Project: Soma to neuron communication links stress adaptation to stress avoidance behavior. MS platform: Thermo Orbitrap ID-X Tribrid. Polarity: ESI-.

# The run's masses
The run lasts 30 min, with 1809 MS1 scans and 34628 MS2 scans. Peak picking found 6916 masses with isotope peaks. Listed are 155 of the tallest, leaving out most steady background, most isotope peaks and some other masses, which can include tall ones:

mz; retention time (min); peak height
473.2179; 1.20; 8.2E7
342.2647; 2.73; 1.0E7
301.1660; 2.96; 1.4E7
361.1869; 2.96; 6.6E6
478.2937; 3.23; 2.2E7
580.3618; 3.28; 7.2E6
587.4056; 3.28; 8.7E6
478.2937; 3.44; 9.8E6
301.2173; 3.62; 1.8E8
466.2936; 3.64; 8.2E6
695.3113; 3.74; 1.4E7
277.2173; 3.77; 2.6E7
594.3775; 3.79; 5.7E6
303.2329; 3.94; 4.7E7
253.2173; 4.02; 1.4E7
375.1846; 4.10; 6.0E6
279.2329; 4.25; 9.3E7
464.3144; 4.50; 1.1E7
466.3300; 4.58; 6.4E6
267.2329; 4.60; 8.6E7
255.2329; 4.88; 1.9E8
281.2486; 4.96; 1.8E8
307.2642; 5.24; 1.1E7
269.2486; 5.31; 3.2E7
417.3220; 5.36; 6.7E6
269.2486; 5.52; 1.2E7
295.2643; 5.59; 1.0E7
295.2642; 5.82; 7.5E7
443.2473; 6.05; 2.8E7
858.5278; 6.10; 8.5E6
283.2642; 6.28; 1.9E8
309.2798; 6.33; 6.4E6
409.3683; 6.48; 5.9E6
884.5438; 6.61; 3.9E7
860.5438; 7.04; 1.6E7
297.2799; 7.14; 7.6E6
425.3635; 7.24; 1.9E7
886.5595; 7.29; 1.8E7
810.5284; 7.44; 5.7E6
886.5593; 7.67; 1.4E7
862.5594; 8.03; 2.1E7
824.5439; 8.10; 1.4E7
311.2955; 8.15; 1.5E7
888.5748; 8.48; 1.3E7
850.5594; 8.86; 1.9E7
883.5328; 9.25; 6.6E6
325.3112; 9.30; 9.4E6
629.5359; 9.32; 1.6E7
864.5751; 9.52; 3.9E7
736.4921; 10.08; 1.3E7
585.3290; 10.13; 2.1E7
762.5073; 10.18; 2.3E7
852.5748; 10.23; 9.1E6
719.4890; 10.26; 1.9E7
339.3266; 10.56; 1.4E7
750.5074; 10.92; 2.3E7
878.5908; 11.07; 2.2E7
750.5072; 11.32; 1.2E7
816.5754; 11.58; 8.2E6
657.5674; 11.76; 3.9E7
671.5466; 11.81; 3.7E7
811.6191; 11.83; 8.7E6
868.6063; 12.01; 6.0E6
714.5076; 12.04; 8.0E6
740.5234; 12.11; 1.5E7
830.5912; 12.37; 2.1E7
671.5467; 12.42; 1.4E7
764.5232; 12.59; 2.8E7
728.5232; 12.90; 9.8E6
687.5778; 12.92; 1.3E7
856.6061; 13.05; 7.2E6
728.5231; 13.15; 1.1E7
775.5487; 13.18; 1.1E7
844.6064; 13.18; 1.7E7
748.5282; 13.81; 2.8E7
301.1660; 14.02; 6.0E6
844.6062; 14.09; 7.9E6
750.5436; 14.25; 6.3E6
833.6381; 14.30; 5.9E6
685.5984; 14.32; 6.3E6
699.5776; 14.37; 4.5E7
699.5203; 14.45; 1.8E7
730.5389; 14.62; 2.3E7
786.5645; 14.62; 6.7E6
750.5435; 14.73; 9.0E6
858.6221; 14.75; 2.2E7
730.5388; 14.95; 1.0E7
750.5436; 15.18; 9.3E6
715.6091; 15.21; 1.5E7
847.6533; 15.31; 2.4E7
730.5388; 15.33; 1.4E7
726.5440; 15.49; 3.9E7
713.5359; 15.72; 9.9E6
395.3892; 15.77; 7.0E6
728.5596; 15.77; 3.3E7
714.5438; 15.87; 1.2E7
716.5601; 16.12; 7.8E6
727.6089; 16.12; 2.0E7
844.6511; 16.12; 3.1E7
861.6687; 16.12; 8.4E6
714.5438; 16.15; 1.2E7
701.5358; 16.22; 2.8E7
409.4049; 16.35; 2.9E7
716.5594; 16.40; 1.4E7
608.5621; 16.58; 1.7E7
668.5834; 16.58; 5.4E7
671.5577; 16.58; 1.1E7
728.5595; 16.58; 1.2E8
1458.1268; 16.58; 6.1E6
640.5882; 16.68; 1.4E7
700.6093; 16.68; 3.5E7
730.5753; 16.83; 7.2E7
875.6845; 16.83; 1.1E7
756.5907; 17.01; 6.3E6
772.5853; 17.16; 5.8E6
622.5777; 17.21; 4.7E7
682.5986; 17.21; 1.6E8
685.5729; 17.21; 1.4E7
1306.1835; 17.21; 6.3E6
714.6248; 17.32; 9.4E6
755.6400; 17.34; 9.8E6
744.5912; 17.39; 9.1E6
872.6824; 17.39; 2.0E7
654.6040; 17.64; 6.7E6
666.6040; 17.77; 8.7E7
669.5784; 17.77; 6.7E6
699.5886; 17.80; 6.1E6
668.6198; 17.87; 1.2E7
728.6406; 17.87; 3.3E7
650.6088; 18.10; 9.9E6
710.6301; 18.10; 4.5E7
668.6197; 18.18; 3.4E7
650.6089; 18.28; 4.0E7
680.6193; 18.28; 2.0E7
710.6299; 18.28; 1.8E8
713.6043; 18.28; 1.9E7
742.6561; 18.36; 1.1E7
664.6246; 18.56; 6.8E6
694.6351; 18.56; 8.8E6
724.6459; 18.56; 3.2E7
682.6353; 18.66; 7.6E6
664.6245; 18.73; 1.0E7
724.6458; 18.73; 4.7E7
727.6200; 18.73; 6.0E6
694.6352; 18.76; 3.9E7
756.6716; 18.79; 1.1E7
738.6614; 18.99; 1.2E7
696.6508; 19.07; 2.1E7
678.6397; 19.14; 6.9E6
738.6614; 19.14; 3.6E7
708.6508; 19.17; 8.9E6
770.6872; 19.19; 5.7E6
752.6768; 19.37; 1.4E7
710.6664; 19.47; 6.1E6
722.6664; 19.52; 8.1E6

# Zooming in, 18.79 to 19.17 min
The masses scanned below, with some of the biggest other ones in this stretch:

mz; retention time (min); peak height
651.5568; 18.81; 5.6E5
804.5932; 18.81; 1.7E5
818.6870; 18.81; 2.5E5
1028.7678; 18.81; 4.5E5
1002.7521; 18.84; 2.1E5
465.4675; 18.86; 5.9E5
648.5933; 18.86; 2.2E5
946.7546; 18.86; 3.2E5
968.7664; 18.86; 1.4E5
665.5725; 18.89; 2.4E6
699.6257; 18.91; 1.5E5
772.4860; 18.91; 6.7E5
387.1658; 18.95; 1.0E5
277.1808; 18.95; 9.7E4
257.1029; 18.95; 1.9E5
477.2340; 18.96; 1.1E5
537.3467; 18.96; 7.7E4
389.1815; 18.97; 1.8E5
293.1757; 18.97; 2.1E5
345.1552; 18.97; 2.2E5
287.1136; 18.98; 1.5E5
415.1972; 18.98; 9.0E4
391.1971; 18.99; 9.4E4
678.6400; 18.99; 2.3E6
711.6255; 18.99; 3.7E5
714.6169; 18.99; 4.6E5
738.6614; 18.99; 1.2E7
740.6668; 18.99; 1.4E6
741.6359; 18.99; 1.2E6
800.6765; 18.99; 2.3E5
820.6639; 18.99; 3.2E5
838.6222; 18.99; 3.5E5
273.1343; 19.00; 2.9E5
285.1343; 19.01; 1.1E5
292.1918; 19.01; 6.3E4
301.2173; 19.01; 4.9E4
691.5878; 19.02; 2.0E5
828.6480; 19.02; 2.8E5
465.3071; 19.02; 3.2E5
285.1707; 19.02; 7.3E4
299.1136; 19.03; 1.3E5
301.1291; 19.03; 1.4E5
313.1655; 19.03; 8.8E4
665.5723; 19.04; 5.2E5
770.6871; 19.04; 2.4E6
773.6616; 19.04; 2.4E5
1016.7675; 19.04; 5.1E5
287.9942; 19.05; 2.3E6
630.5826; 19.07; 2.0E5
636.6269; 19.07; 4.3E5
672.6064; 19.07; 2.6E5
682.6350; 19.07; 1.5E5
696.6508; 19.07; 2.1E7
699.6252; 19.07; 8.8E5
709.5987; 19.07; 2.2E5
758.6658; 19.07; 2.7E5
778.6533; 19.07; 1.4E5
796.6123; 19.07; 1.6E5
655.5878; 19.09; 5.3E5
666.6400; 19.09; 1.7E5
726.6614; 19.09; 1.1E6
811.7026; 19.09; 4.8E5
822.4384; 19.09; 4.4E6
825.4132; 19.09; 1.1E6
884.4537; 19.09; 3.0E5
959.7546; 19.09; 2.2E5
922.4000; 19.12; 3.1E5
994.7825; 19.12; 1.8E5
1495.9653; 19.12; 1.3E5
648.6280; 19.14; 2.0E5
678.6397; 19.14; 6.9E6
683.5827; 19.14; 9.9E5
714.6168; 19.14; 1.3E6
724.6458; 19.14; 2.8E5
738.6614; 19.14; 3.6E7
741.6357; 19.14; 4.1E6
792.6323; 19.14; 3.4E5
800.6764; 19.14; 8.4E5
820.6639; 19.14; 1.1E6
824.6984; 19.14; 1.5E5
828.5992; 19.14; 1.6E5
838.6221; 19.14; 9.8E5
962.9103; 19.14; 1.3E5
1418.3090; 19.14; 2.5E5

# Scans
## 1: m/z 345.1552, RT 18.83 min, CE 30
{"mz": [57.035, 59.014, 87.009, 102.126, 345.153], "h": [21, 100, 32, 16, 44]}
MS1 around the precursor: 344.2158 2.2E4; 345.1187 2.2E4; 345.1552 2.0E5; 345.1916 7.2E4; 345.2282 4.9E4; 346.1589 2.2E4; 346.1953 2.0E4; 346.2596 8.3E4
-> The ion is C16H25O8-. Estimated probability 0.93.
Annotated peaks:
  57.035: C3H5O-
  59.014: C2H3O2-
  87.009: C3H3O3-
  345.153: C16H25O8- precursor

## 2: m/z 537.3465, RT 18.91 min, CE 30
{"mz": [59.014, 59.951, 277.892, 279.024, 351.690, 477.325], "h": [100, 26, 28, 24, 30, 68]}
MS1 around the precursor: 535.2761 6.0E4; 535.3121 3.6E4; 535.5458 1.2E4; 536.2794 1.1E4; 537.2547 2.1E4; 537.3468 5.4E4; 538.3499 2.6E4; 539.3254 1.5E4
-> Neutral losses: C2H4O2 to 477.325. Formula: undetermined. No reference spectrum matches.

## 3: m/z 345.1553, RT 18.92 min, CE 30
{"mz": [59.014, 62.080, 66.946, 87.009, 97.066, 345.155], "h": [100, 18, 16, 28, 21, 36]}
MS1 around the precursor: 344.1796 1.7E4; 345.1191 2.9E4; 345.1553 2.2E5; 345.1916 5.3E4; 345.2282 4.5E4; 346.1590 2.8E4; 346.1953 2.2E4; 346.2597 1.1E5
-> Best ion formula, uncertain: C16H25O8-. Estimated probability 0.90.
Annotated peaks:
  59.014: C2H3O2-
  87.009: C3H3O3-
  97.066: C6H9O-
  345.155: C16H25O8- precursor

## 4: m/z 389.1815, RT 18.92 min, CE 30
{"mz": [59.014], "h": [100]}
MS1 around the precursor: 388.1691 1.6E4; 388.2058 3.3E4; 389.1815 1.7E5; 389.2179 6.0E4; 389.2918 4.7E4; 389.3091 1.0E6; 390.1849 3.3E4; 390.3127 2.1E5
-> The ion is C18H29O9-. Estimated probability 0.98.
Annotated peaks:
  59.014: C2H3O2-

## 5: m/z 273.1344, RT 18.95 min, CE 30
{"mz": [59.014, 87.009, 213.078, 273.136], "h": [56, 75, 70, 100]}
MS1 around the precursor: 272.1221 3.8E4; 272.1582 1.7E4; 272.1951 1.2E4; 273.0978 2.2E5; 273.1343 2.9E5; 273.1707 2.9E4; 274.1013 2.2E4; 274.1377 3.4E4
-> The ion is C13H21O6-. Estimated probability 0.99.
Annotated peaks:
  59.014: C2H3O2-
  87.009: C3H3O3-
  213.078: C10H13O5- (loss of C3H8O)
  273.136: C13H21O6- precursor

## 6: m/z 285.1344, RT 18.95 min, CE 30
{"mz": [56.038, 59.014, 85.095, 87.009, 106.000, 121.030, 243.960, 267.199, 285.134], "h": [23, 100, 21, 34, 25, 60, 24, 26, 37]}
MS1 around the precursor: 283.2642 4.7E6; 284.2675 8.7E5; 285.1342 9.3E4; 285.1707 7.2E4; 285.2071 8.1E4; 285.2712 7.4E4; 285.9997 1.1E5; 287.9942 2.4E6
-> Best ion formula, uncertain: C14H21O6-. A better scan would help confirm this. Estimated probability 0.89. The spectrum may be mixed.
Annotated peaks:
  59.014: C2H3O2-
  87.009: C3H3O3-
  121.030: C7H5O2-
  285.134: C14H21O6- precursor

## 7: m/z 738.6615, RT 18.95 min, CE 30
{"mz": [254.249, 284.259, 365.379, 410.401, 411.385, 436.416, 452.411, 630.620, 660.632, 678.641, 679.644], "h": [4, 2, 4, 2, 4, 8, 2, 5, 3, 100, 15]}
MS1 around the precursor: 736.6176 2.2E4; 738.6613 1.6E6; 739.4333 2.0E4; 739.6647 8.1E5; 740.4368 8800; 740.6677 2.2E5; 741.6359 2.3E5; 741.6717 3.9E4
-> C45H88NO6-; most likely C43H85NO4 as [M+CH3COO]-. No structure assigned. Estimated probability 0.99. Class: Sphingolipids.
Annotated peaks:
  254.249: C16H32NO-
  365.379: C25H49O-
  411.385: C26H51O3-
  436.416: C28H54NO2-
  630.620: C42H80NO2-
  678.641: C43H84NO4- (loss of C2H4O2)

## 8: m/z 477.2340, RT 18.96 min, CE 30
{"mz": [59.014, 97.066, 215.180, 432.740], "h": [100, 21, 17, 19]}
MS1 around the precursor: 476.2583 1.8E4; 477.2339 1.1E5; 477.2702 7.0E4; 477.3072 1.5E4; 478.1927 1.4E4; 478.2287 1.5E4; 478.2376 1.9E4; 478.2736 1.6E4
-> Best ion formula, uncertain: C22H37O11-. Estimated probability 0.54.
Annotated peaks:
  59.014: C2H3O2-
  97.066: C6H9O-
  215.180: C16H23-

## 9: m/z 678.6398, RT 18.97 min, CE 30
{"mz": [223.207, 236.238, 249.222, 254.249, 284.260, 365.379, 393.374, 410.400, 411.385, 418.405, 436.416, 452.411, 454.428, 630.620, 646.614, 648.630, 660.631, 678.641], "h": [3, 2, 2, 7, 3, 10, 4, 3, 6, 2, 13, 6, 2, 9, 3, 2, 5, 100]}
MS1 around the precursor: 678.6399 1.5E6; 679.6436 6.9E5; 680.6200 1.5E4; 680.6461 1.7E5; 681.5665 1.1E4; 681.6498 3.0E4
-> Comes out with scan 7, and the two masses fit one molecule, C43H85NO4, as [M+CH3COO]- there and [M-H]- here. So this ion is probably C43H84NO4-.
Annotated peaks:
  223.207: C15H27O-
  236.238: C16H30N-
  249.222: C17H29O-
  254.249: C16H32NO-
  284.260: C17H34NO2-
  365.379: C25H49O-
  393.374: C26H49O2-
  410.400: C26H52NO2-
  411.385: C26H51O3-
  418.405: C28H52NO-
  436.416: C28H54NO2-
  452.411: C28H54NO3-
  454.428: C28H56NO3-
  630.620: C42H80NO2- (loss of CH4O2)
  646.614: C42H80NO3- (loss of CH4O)
  648.630: C42H82NO3- (loss of CH2O)
  660.631: C43H82NO3- (loss of H2O)
  678.641: C43H84NO4- precursor

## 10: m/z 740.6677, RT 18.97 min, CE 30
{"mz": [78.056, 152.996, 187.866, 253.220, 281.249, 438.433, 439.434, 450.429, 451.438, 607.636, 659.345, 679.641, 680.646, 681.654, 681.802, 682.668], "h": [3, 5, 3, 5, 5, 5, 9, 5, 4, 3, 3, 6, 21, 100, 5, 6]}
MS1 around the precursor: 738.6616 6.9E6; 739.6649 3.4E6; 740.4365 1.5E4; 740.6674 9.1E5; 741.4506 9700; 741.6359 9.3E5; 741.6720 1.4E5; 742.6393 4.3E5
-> Best ion formula, uncertain: C45H88NO6-. What was isolated is the M+2 isotope of that ion.

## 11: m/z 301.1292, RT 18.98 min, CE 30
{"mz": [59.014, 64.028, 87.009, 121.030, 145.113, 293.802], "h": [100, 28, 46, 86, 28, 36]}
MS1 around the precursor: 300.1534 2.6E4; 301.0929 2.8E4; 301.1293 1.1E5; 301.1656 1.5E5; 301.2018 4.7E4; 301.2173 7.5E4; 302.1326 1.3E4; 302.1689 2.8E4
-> Best ion formula, uncertain: C14H21O7-. Estimated probability 0.68. The spectrum may be mixed.
Annotated peaks:
  59.014: C2H3O2-
  87.009: C3H3O3-
  121.030: C7H5O2-

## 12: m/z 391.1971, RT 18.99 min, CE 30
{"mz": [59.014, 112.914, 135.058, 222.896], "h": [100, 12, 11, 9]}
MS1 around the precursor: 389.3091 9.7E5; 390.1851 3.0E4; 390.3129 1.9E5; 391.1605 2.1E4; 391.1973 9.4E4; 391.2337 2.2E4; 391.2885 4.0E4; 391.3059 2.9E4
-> Best ion formula, uncertain: C18H31O9-. Estimated probability 0.84. The spectrum may be mixed.
Annotated peaks:
  59.014: C2H3O2-

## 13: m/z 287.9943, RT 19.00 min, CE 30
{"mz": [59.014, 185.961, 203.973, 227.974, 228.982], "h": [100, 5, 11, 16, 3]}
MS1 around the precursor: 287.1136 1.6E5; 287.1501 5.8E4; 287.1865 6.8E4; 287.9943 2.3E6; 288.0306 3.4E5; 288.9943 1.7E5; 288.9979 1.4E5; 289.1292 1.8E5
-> Neutral losses: C2H4O2 to 227.974. Ranked ion formulas (unconfirmed): C8H8N3O5P2- 0.63; C6H11NO8PS- 0.16. The first would be C8H9N3O5P2 as [M-H]-. Under C8H8N3O5P2-: assigned ions: 227.974 C6H4N3O3P2-, 203.973 C4H4N3O3P2-, 59.014 C2H3O2-. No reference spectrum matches.

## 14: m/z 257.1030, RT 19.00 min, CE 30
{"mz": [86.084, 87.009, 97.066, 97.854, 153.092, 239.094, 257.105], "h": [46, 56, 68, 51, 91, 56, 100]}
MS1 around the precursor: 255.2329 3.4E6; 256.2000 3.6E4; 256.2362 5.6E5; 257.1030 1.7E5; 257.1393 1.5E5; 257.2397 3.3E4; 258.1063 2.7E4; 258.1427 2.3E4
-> Best ion formula, uncertain: C12H17O6-. Estimated probability 0.65. The spectrum may be mixed.
Annotated peaks:
  87.009: C3H3O3-
  97.066: C6H9O-
  153.092: C9H13O2-
  257.105: C12H17O6- precursor

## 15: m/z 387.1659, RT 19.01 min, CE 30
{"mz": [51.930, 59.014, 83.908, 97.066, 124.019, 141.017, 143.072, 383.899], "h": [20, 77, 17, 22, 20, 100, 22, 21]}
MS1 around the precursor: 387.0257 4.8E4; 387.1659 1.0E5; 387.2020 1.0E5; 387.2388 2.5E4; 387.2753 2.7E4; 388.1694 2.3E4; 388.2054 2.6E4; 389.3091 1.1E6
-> Best ion formula, uncertain: C18H27O9-. A better scan would help confirm this. Some main peaks are unassigned, so the spectrum may be mixed. The spectrum may be mixed.

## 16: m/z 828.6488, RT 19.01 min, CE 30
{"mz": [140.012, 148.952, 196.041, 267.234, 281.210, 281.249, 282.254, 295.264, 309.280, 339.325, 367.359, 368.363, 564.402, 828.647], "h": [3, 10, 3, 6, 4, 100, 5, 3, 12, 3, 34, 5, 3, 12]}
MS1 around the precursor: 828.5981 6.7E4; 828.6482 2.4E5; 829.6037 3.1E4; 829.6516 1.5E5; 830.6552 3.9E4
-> Level 3: PE 18:1_24:0 | C47H92NO8P | [M-H]-. Double-bond positions are not determined.
Annotated peaks:
  281.249: C18H33O2-
  309.280: C20H37O2-
  367.359: C24H47O2-
  828.647: C47H91NO8P- precursor

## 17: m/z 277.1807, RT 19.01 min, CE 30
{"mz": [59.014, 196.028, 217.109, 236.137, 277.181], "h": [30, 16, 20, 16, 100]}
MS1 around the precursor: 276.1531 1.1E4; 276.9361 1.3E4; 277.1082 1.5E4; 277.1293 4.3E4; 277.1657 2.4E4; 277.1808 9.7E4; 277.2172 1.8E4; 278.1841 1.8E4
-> The ion is C17H25O3-. The spectrum may be mixed.

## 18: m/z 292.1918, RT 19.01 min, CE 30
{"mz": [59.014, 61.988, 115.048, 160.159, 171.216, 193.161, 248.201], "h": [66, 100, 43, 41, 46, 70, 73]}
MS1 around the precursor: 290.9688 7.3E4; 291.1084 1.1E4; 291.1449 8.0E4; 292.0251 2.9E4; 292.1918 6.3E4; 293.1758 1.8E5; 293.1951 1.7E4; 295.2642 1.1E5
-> The ion is C17H26NO3-. A better scan would help confirm this. Estimated probability 0.91.
Annotated peaks:
  59.014: C2H3O2-
  248.201: C16H26NO- (loss of CO2)

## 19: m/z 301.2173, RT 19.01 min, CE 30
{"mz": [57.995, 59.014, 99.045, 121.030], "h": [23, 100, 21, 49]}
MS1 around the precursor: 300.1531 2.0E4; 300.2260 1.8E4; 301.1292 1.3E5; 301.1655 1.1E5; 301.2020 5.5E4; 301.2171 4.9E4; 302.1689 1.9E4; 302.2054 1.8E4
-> The ion is C20H29O2-. May be an in-source fragment. Estimated probability 0.93.
Annotated peaks:
  59.014: C2H3O2-
  99.045: C5H7O2-
  121.030: C7H5O2-

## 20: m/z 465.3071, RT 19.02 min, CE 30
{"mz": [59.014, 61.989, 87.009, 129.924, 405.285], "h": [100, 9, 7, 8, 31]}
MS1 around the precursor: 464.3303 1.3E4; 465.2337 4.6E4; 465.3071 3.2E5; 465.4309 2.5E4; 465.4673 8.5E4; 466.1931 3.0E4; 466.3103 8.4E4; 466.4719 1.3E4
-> Formula: undetermined. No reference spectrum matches.

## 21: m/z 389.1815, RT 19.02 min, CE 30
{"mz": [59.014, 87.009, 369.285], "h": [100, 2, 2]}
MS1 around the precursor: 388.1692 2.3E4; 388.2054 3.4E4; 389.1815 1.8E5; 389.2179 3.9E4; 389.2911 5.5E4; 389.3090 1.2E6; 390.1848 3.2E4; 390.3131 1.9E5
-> Best ion formula, uncertain: C18H29O9-. Estimated probability 0.67. The spectrum may be mixed.
Annotated peaks:
  59.014: C2H3O2-

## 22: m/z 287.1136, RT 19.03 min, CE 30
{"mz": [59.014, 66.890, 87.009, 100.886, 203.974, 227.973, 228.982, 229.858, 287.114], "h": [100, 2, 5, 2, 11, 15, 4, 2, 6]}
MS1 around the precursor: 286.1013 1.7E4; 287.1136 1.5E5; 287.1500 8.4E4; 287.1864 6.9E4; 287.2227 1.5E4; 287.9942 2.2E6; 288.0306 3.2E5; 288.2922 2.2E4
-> Best ion formula, uncertain: C13H19O7-. Estimated probability 0.56. The spectrum may be mixed.
Annotated peaks:
  59.014: C2H3O2-
  87.009: C3H3O3-
  287.114: C13H19O7- precursor

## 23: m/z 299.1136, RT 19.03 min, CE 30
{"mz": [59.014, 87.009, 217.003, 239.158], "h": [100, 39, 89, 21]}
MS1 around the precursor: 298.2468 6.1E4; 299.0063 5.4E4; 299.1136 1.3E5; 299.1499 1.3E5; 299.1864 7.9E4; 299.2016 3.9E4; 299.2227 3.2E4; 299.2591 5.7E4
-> Best ion formula, uncertain: C14H19O7-. Estimated probability 0.53. The spectrum may be mixed.
Annotated peaks:
  59.014: C2H3O2-
  87.009: C3H3O3-

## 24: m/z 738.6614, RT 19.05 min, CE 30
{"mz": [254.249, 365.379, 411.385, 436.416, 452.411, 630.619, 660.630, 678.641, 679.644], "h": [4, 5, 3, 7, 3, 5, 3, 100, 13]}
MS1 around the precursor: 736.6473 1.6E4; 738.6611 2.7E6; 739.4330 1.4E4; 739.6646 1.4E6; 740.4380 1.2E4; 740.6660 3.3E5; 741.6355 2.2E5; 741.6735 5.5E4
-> C45H88NO6-; most likely C43H85NO4 as [M+CH3COO]-. No structure assigned. Estimated probability 0.99. Class: Sphingolipids.
Annotated peaks:
  365.379: C25H49O-
  436.416: C28H54NO2-
  630.619: C42H80NO2-
  678.641: C43H84NO4- (loss of C2H4O2)

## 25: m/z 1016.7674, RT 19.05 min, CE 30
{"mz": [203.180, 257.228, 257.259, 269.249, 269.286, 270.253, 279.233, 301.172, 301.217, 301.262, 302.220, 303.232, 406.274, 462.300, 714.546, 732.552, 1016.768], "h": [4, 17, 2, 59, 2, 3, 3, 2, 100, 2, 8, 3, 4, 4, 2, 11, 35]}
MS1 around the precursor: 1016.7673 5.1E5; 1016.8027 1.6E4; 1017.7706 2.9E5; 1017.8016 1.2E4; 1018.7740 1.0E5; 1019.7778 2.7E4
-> C60H107NO9P-; most likely C60H108NO9P as [M-H]-. No structure assigned. Estimated probability 0.97. Class: Glycerophospholipids.
Annotated peaks:
  257.228: C19H29-
  269.249: C17H33O2-
  301.217: C20H29O2-
  1016.768: C60H107NO9P- precursor
Candidates for C60H108NO9P [M-H]-, with the chance of each:
  50% CCC=CCC=CCC=CCC=CCC=CCCCC(=O)OC(COC(=O)CCCCCCCCCCCCCCCC)COP(=O)(O)OCCNC(=O)CCCCCCCCCCCCCCCCC
  15% CCC=CCC=CCC=CCC=CCC=CCCCC(=O)OCC(COP(=O)(O)OCCNC(=O)CCCCCCCCCCCCCCCCC)OC(=O)CCCCCCCCCCCCCCCC
  35% something else

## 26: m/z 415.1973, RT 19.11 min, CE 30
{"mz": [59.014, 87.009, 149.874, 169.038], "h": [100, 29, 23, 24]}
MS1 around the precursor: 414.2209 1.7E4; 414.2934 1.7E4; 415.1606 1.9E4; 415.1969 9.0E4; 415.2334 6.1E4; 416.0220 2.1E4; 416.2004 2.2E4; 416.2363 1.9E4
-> The ion is C20H31O9-. A better scan would help confirm this. Estimated probability 0.94. The spectrum may be mixed.
Annotated peaks:
  59.014: C2H3O2-
  87.009: C3H3O3-

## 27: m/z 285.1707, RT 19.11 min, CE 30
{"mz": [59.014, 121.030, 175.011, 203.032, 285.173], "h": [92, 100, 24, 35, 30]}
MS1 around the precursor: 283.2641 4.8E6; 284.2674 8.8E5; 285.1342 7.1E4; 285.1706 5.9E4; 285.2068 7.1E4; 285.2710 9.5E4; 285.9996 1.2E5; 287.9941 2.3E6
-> Best ion formula, uncertain: C15H25O5-. Estimated probability 0.75. The spectrum may be mixed.
Annotated peaks:
  59.014: C2H3O2-
  121.030: C7H5O2-
  285.173: C15H25O5- precursor

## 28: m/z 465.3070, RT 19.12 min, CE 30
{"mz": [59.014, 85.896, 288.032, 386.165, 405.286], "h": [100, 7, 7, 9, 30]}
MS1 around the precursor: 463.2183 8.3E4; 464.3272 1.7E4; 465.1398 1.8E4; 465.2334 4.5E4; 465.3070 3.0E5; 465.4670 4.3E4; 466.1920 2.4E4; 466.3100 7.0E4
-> Neutral losses: C2H4O2 to 405.286. Ranked ion formulas (unconfirmed): C23H45O9- 0.71. The first would be C23H46O9 as [M-H]-. Under C23H45O9-: assigned product ions: 405.286 C21H41O7-, 59.014 C2H3O2-. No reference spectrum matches.

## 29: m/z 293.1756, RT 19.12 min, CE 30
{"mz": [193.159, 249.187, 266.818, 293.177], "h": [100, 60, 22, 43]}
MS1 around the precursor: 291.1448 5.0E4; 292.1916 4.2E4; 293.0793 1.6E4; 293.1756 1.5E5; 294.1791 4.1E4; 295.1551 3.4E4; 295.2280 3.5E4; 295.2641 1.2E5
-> C17H25O4-; most likely C17H26O4 as [M-H]-. No structure assigned. Estimated probability 0.85.
Annotated peaks:
  193.159: C13H21O-
  293.177: C17H25O4- precursor

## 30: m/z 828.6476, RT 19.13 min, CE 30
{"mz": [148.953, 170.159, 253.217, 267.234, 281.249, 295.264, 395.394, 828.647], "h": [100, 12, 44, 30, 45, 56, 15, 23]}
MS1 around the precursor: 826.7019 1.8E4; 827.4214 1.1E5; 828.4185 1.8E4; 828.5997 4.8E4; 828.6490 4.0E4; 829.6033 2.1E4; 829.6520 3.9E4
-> C47H91NO8P-; most likely C47H92NO8P as [M-H]-. No structure assigned. Estimated probability 0.72. The spectrum may be mixed.
Annotated peaks:
  148.953: C2NO5P-•
  253.217: C16H29O2-
  281.249: C18H33O2-
  295.264: C19H35O2-
  828.647: C47H91NO8P- precursor

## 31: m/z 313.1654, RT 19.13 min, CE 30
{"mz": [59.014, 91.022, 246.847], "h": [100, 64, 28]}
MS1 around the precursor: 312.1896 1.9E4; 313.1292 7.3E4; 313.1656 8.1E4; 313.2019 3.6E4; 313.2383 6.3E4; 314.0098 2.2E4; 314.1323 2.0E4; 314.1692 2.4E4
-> Best ion formula, uncertain: C16H25O6-. Estimated probability 0.77. The spectrum may be mixed.
Annotated peaks:
  59.014: C2H3O2-

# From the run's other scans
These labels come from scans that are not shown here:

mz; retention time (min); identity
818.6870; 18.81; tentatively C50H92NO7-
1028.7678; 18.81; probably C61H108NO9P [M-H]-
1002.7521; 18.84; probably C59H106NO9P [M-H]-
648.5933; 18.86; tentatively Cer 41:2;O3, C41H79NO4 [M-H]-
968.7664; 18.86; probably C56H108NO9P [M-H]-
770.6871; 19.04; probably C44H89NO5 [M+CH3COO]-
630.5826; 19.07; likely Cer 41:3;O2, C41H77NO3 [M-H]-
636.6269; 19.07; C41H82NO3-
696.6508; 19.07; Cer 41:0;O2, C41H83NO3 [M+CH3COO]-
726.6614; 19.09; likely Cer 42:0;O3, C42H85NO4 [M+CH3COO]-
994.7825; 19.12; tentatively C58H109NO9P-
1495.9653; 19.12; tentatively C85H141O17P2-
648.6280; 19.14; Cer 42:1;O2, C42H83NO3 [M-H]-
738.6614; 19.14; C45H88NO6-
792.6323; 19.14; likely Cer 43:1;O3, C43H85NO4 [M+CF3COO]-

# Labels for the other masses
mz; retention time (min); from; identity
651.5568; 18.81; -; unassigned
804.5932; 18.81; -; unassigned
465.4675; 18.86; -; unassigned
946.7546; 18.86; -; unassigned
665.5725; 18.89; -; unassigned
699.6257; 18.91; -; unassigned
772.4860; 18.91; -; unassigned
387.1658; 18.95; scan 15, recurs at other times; tentatively C18H27O9- (the spectrum may be mixed) (perhaps background, or a peak's tail)
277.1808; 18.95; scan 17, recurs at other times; probably C17H25O3- (the spectrum may be mixed) (perhaps background, or a peak's tail)
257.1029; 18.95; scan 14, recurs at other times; tentatively C12H17O6- (the spectrum may be mixed) (perhaps background, or a peak's tail)
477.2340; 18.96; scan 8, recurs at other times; tentatively C22H37O11- (perhaps background, or a peak's tail)
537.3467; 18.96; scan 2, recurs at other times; unassigned (perhaps background, or a peak's tail)
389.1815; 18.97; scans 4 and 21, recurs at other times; C18H29O9- (perhaps background, or a peak's tail)
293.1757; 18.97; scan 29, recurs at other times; probably C17H26O4 [M-H]- (perhaps background, or a peak's tail)
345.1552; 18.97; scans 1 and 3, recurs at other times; C16H25O8- (perhaps background, or a peak's tail)
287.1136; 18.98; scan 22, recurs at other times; tentatively C13H19O7- (the spectrum may be mixed) (perhaps background, or a peak's tail)
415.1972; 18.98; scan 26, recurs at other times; probably C20H31O9- (the spectrum may be mixed) (perhaps background, or a peak's tail)
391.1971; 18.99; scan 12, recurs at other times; tentatively C18H31O9- (the spectrum may be mixed) (perhaps background, or a peak's tail)
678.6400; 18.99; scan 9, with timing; probably [M-H]- of the molecule that gives 738.6614 (C43H85NO4)
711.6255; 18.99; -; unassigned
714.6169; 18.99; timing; probably [M+Cl]- of the molecule that gives 738.6614 (C43H85NO4)
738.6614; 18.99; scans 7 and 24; probably C43H85NO4 [M+CH3COO]-
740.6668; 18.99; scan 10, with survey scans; probably an isotope peak of 738.6614
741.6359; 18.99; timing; probably [M+NO3]- of the molecule that gives 738.6614 (C43H85NO4)
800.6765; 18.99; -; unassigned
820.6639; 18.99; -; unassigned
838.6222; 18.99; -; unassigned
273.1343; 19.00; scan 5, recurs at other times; C13H21O6- (perhaps background, or a peak's tail)
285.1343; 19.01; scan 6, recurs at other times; tentatively C14H21O6- (the spectrum may be mixed) (perhaps background, or a peak's tail)
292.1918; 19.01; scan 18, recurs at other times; probably C17H26NO3- (perhaps background, or a peak's tail)
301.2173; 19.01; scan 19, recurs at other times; C20H29O2- (perhaps background, or a peak's tail)
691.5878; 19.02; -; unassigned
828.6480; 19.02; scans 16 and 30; PE 18:1_24:0, C47H92NO8P [M-H]-
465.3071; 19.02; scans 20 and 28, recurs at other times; unassigned (perhaps background, or a peak's tail)
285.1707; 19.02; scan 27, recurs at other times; tentatively C15H25O5- (the spectrum may be mixed) (perhaps background, or a peak's tail)
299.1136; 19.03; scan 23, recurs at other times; tentatively C14H19O7- (the spectrum may be mixed) (perhaps background, or a peak's tail)
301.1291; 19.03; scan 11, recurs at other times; tentatively C14H21O7- (the spectrum may be mixed) (perhaps background, or a peak's tail)
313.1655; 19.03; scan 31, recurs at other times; tentatively C16H25O6- (the spectrum may be mixed) (perhaps background, or a peak's tail)
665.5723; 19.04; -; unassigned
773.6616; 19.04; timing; probably [M+NO3]- of the molecule that gives 770.6871 (C44H89NO5)
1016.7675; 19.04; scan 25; probably C60H108NO9P [M-H]-
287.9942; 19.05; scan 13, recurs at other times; unassigned (perhaps background, or a peak's tail)
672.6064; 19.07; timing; probably [M+Cl]- of the molecule that gives 696.6508 (Cer 41:0;O2)
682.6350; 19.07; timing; probably [M+HCOO]- of the molecule that gives 696.6508 (Cer 41:0;O2)
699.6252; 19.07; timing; probably [M+NO3]- of the molecule that gives 696.6508 (Cer 41:0;O2)
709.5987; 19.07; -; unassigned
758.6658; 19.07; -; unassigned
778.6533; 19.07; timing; probably [M-H+HCOONa]- of the molecule that gives 770.6871 (C44H89NO5)
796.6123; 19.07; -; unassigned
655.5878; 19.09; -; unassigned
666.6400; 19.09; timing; probably [M-H]- of the molecule that gives 726.6614 (likely Cer 42:0;O3)
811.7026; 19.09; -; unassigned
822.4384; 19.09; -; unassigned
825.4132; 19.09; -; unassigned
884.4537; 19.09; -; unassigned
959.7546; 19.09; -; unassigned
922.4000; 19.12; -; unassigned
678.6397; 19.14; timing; probably [M-H]- of the molecule that gives 792.6323 (likely Cer 43:1;O3)
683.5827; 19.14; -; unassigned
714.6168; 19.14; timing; probably [M+Cl]- of the molecule that gives 792.6323 (likely Cer 43:1;O3)
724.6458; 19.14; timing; probably [M+HCOO]- of the molecule that gives 792.6323 (likely Cer 43:1;O3)
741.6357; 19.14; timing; probably [M+NO3]- of the molecule that gives 792.6323 (likely Cer 43:1;O3)
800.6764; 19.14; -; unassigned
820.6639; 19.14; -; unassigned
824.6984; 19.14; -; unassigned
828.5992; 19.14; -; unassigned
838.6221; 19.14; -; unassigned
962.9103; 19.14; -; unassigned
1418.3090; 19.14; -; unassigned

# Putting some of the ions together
- At 18.99 min, 4 masses probably come from one molecule, C43H85NO4: 738.6614 [M+CH3COO]-, 678.6400 [M-H]-, 714.6169 [M+Cl]- and 741.6359 [M+NO3]-.
- At 19.04 min, 3 masses probably come from one molecule, C44H89NO5: 770.6871 [M+CH3COO]-, 773.6616 [M+NO3]- and 778.6533 [M-H+HCOONa]-.
- At 19.07 min, 4 masses probably come from one molecule, Cer 41:0;O2 (C41H83NO3): 696.6508 [M+CH3COO]-, 682.6350 [M+HCOO]-, 672.6064 [M+Cl]- and 699.6252 [M+NO3]-.
- At 19.09 min, 2 masses probably come from one molecule, likely Cer 42:0;O3 (C42H85NO4): 726.6614 [M+CH3COO]- and 666.6400 [M-H]-.
- At 19.14 min, 5 masses probably come from one molecule, likely Cer 43:1;O3 (C43H85NO4): 792.6323 [M+CF3COO]-, 678.6397 [M-H]-, 724.6458 [M+HCOO]-, 714.6168 [M+Cl]- and 741.6357 [M+NO3]-.